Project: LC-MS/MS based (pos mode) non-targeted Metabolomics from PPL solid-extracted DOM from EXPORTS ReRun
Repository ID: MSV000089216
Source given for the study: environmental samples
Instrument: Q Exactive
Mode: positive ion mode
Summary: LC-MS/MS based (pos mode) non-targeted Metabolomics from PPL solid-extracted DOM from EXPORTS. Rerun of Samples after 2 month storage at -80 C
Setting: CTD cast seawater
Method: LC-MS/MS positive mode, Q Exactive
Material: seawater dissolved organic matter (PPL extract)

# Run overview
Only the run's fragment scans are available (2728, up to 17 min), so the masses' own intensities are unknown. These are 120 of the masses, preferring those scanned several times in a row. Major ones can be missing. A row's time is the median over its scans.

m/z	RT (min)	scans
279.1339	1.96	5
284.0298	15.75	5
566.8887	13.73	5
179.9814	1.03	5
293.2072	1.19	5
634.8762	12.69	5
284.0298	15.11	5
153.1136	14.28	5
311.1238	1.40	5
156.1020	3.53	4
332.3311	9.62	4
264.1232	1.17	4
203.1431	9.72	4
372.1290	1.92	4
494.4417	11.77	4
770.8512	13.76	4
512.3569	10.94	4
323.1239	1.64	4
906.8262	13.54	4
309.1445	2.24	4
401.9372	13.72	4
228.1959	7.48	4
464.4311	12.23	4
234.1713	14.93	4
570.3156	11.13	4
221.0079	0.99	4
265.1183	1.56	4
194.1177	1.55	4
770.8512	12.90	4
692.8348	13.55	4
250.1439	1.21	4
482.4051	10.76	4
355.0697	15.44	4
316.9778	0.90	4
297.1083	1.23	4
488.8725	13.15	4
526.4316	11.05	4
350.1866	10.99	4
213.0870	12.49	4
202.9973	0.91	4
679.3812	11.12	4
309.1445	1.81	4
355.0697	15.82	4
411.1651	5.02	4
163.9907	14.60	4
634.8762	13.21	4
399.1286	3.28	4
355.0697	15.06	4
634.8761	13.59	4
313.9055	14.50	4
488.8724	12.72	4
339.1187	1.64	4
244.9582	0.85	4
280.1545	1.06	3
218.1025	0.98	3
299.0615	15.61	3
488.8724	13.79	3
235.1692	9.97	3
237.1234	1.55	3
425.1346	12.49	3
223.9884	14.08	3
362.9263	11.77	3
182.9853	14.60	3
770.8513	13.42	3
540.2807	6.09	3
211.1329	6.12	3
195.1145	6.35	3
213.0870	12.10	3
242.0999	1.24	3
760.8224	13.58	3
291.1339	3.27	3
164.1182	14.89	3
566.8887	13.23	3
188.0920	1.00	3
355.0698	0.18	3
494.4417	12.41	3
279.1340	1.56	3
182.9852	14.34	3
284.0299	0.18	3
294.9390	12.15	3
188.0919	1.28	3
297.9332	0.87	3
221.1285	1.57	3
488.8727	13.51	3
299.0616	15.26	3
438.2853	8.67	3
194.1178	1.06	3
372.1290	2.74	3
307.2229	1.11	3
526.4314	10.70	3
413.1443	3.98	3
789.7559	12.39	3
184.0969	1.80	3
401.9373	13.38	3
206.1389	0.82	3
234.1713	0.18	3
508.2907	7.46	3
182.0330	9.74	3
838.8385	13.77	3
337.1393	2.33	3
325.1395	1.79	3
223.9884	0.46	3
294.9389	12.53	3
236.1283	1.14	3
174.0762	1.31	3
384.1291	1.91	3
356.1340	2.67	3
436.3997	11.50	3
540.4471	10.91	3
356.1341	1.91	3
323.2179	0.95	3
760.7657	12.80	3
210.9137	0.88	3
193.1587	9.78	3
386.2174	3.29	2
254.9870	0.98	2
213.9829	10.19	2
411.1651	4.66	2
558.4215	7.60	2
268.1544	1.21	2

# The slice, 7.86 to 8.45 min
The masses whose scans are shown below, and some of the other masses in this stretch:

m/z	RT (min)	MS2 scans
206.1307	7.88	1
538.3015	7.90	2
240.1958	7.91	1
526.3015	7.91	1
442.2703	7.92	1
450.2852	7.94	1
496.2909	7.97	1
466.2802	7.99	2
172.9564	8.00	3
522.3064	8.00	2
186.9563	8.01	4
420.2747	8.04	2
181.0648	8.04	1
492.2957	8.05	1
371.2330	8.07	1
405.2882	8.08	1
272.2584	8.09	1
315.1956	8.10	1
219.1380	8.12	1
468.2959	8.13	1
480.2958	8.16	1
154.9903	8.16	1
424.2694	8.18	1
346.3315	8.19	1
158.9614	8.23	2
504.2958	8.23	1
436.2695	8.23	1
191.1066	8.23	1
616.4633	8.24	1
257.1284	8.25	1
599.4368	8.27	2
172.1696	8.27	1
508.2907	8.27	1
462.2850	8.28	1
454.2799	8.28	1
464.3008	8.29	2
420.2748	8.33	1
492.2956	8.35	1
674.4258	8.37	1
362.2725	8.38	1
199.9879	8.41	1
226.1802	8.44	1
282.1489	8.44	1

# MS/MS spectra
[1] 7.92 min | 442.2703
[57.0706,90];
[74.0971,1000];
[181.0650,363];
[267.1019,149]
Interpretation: Formula candidates: C25H36N3O4+ 0.84. The first would be C25H35N3O4 as [M+H]+. Assuming C25H36N3O4+: fragment formulas: 267.1019 C17H15O3+, 181.0650 C13H9O+, 74.0971 C4H12N+, 57.0706 C4H9+.

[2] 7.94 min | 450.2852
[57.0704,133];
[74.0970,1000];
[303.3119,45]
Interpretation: Formula candidates: C25H40NO6+ 0.60. Assuming C25H40NO6+: assigned product ions: 74.0970 C4H12N+, 57.0704 C4H9+.

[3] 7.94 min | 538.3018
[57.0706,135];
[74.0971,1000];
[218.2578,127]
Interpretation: Small ions: 74.0971 C4H12N+. Formula candidates: C28H44NO9+ 0.24.

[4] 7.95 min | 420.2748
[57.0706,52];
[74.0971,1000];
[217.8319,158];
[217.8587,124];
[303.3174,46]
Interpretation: Best ion formula, uncertain: C24H38NO5+. Another ion of the same compound would help confirm this.
Fragment ions: 74.0971 = C4H12N+; 57.0706 = C4H9+

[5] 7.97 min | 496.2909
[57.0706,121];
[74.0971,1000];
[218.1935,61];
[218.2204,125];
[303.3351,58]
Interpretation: Small ions: 74.0971 C4H12N+. Formula candidates: C26H42NO8+ 0.17.

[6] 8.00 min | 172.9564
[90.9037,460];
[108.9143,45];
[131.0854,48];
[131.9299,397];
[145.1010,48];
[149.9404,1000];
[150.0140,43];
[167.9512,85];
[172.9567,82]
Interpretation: Reads as inorganic or metal-containing ion.

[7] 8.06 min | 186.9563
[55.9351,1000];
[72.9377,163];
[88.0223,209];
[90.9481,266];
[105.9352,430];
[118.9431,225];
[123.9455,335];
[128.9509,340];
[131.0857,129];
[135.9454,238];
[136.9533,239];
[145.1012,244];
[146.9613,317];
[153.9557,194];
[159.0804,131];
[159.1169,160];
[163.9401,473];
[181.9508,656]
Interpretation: Reads as inorganic or metal-containing ion.

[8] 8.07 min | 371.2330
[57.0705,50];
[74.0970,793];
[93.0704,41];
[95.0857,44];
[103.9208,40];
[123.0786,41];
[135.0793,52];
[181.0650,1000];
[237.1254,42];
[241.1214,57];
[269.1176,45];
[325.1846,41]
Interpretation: Best ion formula, uncertain: C22H31N2O3+.
Fragment ions: 269.1176 = C17H17O3+; 181.0650 = C13H9O+; 95.0857 = C7H11+; 93.0704 = C7H9+; 74.0970 = C4H12N+; 57.0705 = C4H9+

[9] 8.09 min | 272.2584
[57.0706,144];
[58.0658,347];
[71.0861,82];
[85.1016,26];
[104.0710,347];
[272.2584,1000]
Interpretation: [M+H]+ of C16H33NO2; probably 2-(Dodecyldimethylammonio)acetate, CCCCCCCCCCCC[N+](C)(C)CC(=O)[O-] or a near isomer. Likely class: Carboxylic acids and derivatives.
Fragment ions: 272.2584 = C16H34NO2+ (precursor); 104.0710 = C4H10NO2+; 85.1016 = C6H13+; 71.0861 = C5H11+; 58.0658 = C3H8N+; 57.0706 = C4H9+

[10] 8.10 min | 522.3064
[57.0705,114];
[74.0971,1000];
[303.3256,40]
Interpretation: Composition C28H44NO8+; not identified further. This scan alone may not settle the call.
Fragment ions: 74.0971 = C4H12N+; 57.0705 = C4H9+
Chance of each structure for C28H43NO8 [M+H]+: 0.15 CCC(C)NC(Cc1ccc(OC(=O)C(C)(C)C)c(OC(=O)C(C)(C)C)c1)(OC(=O)C(C)(C)C)C(=O)O; 0.04 CCC(C)NC(Cc1ccc(OC(=O)C(C)(C)C)c(OC(=O)C(C)(C)C)c1)(OC(=O)C(C)CC)C(=O)O; 0.03 CCC(C)NC(Cc1ccc(OC(=O)C(C)(C)C)c(OC(=O)C(C)(C)C)c1)(OC(=O)CC(C)C)C(=O)O; 0.78 none of these

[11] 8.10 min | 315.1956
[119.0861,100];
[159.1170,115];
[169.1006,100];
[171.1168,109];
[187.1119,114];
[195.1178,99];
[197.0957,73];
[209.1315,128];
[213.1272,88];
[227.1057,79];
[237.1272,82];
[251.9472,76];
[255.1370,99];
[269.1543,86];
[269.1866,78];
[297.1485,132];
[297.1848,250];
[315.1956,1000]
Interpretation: C20H27O3+; most likely C20H26O3 as [M+H]+. No structure assigned.
Fragment ions: 315.1956 = C20H27O3+ (precursor); 297.1848 = C20H25O2+ loss of H2O; 269.1543 = C18H21O2+ loss of C2H6O; 237.1272 = C17H17O+; 213.1272 = C15H17O+; 197.0957 = C14H13O+; 195.1178 = C15H15+; 187.1119 = C13H15O+; 171.1168 = C13H15+; 159.1170 = C12H15+; 119.0861 = C9H11+

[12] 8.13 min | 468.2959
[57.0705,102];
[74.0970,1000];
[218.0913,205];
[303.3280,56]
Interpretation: Small ions: 74.0970 C4H12N+, 57.0705 C4H9+.

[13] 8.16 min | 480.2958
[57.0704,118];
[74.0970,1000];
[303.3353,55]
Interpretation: Best ion formula, uncertain: C26H42NO7+. Another ion of the same compound would help confirm this.
Fragment ions: 74.0970 = C4H12N+; 57.0704 = C4H9+

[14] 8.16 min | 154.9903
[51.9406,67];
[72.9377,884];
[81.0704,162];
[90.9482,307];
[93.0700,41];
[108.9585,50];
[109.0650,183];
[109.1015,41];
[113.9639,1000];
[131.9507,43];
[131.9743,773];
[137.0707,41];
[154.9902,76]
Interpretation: Reads as inorganic or metal-containing ion.

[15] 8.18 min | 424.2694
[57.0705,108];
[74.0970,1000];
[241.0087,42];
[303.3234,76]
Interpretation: Best ion formula, uncertain: C23H38NO6+. This scan alone may not settle the call.
Fragment ions: 74.0970 = C4H12N+; 57.0705 = C4H9+

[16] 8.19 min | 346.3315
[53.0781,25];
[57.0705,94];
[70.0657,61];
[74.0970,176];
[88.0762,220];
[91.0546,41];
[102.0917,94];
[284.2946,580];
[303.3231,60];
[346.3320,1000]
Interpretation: Tentatively 2-[2-(2-hydroxyethoxy)ethyl-tetradecylamino]ethanol, CCCCCCCCCCCCCCN(CCO)CCOCCO or a related isomer (C20H43NO3, [M+H]+).
Fragment ions: 346.3320 = C20H44NO3+ (precursor); 284.2946 = C18H38NO+ loss of C2H6O2; 102.0917 = C5H12NO+; 91.0546 = C7H7+; 88.0762 = C4H10NO+; 74.0970 = C4H12N+; 70.0657 = C4H8N+; 57.0705 = C4H9+

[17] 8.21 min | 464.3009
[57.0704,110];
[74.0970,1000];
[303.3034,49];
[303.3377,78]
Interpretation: Best ion formula, uncertain: C26H42NO6+. This scan alone may not settle the call.
Fragment ions: 57.0704 = C4H9+

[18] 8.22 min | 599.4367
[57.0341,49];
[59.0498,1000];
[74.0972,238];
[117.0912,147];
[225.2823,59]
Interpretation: [M+H]+ of C30H62O11; probably PPG (10), CC(O)COC(C)COC(C)COC(C)COC(C)COC(C)COC(C)COC(C)COC(C)COC(C)CO or a near isomer. Likely class: Organooxygen compounds.
Fragment ions: 117.0912 = C6H13O2+; 59.0498 = C3H7O+; 57.0341 = C3H5O+
Chance of each structure for C30H62O11 [M+H]+: 0.45 PPG (10), CC(O)COC(C)COC(C)COC(C)COC(C)COC(C)COC(C)COC(C)COC(C)COC(C)CO; 0.11 CC(O)COC(C)COC(C)COC(C)COC(C)COCC(C)OCC(C)OCC(C)OCC(C)OCC(C)O; 0.44 none of these

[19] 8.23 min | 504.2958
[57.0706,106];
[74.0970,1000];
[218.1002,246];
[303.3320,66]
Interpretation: Best ion formula, uncertain: C28H42NO7+. Another ion of the same compound would help confirm this.
Fragment ions: 74.0970 = C4H12N+; 57.0706 = C4H9+

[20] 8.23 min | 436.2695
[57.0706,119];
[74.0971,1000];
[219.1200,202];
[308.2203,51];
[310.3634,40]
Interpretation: Best ion formula, uncertain: C24H38NO6+. Another ion of the same compound would help confirm this.
Fragment ions: 74.0971 = C4H12N+; 57.0706 = C4H9+

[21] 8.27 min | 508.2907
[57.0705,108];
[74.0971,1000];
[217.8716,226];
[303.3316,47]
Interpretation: Best ion formula, uncertain: C27H42NO8+. This scan alone may not settle the call.
Fragment ions: 74.0971 = C4H12N+; 57.0705 = C4H9+

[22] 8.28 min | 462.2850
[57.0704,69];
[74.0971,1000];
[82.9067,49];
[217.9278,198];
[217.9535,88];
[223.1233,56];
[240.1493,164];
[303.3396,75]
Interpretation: Best ion formula, uncertain: C26H40NO6+. This scan alone may not settle the call.
Fragment ions: 57.0704 = C4H9+

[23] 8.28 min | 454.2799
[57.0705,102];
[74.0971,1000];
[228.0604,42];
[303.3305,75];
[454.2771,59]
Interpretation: Best ion formula, uncertain: C24H40NO7+. This scan alone may not settle the call.
Fragment ions: 454.2771 = C24H40NO7+ (precursor); 74.0971 = C4H12N+; 57.0705 = C4H9+

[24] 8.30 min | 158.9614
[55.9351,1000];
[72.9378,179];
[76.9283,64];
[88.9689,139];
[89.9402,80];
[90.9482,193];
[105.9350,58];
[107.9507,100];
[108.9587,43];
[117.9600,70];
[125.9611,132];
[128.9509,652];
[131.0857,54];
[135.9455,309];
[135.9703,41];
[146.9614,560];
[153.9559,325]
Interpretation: Reads as salt cluster ion.

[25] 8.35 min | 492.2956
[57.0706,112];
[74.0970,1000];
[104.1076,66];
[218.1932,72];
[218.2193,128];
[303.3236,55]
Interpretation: Small ions: 104.1076 C5H14NO+, 74.0970 C4H12N+. Formula candidates: C27H42NO7+ 0.27.

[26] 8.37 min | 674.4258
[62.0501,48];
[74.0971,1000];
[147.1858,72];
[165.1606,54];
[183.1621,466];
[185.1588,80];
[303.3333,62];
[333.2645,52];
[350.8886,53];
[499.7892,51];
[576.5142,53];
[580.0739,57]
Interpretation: Small ions: 74.0971 C4H12N+. Formula candidates: C38H60NO9+ 0.35.

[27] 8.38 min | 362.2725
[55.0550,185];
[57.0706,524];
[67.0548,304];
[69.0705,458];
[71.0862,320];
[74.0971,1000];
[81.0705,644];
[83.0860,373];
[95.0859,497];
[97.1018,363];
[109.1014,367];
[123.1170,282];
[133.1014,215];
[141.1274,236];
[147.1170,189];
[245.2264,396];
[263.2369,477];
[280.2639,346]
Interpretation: Small ions: 147.1170 C11H15+, 141.1274 C9H17O+, 133.1014 C10H13+, 123.1170 C9H15+, 109.1014 C8H13+, 97.1018 C7H13+, 95.0859 C7H11+, 83.0860 C6H11+, 81.0705 C6H9+, 74.0971 C4H12N+, 69.0705 C5H9+, 67.0548 C5H7+.

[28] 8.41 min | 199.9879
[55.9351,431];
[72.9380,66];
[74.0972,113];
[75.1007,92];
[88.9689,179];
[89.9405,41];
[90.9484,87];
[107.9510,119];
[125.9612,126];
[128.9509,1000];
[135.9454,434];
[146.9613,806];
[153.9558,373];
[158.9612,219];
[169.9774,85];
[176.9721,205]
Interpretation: Reads as inorganic or metal-containing ion.

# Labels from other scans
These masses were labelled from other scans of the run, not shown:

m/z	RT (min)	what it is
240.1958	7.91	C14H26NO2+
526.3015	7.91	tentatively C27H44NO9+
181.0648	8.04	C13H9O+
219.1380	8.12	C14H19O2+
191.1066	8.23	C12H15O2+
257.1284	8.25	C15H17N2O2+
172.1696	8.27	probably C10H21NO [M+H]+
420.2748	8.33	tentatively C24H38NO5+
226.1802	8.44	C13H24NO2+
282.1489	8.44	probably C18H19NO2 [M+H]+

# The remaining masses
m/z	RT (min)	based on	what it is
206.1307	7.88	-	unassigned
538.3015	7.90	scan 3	unassigned
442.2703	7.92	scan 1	unassigned
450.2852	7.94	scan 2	unassigned
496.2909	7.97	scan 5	unassigned
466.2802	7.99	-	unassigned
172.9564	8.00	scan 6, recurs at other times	probably an inorganic or metal-containing ion (perhaps background, or a peak's tail)
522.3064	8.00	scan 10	probably C28H44NO8+
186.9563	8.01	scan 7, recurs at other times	probably an inorganic or metal-containing ion (perhaps background, or a peak's tail)
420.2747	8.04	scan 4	tentatively C24H38NO5+
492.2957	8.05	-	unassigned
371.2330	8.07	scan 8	tentatively C22H31N2O3+
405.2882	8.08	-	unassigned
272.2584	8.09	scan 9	likely 2-(Dodecyldimethylammonio)acetate or an isomer, C16H33NO2 [M+H]+, usually a lab contaminant
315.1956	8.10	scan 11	probably C20H26O3 [M+H]+
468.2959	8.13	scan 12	unassigned
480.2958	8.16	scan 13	tentatively C26H42NO7+
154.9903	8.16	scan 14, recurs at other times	probably an inorganic or metal-containing ion (perhaps background, or a peak's tail)
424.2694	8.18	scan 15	tentatively C23H38NO6+
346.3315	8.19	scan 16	tentatively 2-[2-(2-hydroxyethoxy)ethyl-tetradecylamino]ethanol or an isomer, C20H43NO3 [M+H]+, usually a lab contaminant
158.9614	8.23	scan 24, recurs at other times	probably a salt cluster ion (perhaps background, or a peak's tail)
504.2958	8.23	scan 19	tentatively C28H42NO7+
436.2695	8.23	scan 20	tentatively C24H38NO6+
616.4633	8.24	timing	probably [M+NH4]+ of the molecule that gives 599.4368 (likely PPG (10) or an isomer), usually a lab contaminant
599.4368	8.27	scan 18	likely PPG (10) or an isomer, C30H62O11 [M+H]+, usually a lab contaminant
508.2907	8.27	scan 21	tentatively C27H42NO8+
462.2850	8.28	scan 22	tentatively C26H40NO6+
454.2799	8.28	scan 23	tentatively C24H40NO7+
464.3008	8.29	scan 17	tentatively C26H42NO6+
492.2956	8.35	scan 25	unassigned
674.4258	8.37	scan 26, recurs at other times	unassigned (perhaps background, or a peak's tail)
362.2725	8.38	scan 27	unassigned
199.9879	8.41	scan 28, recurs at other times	probably an inorganic or metal-containing ion (perhaps background, or a peak's tail)

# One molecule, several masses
- At 8.27 min, 2 masses probably come from one molecule, likely PPG (10) or an isomer (C30H62O11), usually a lab contaminant: 599.4368 [M+H]+ and 616.4633 [M+NH4]+.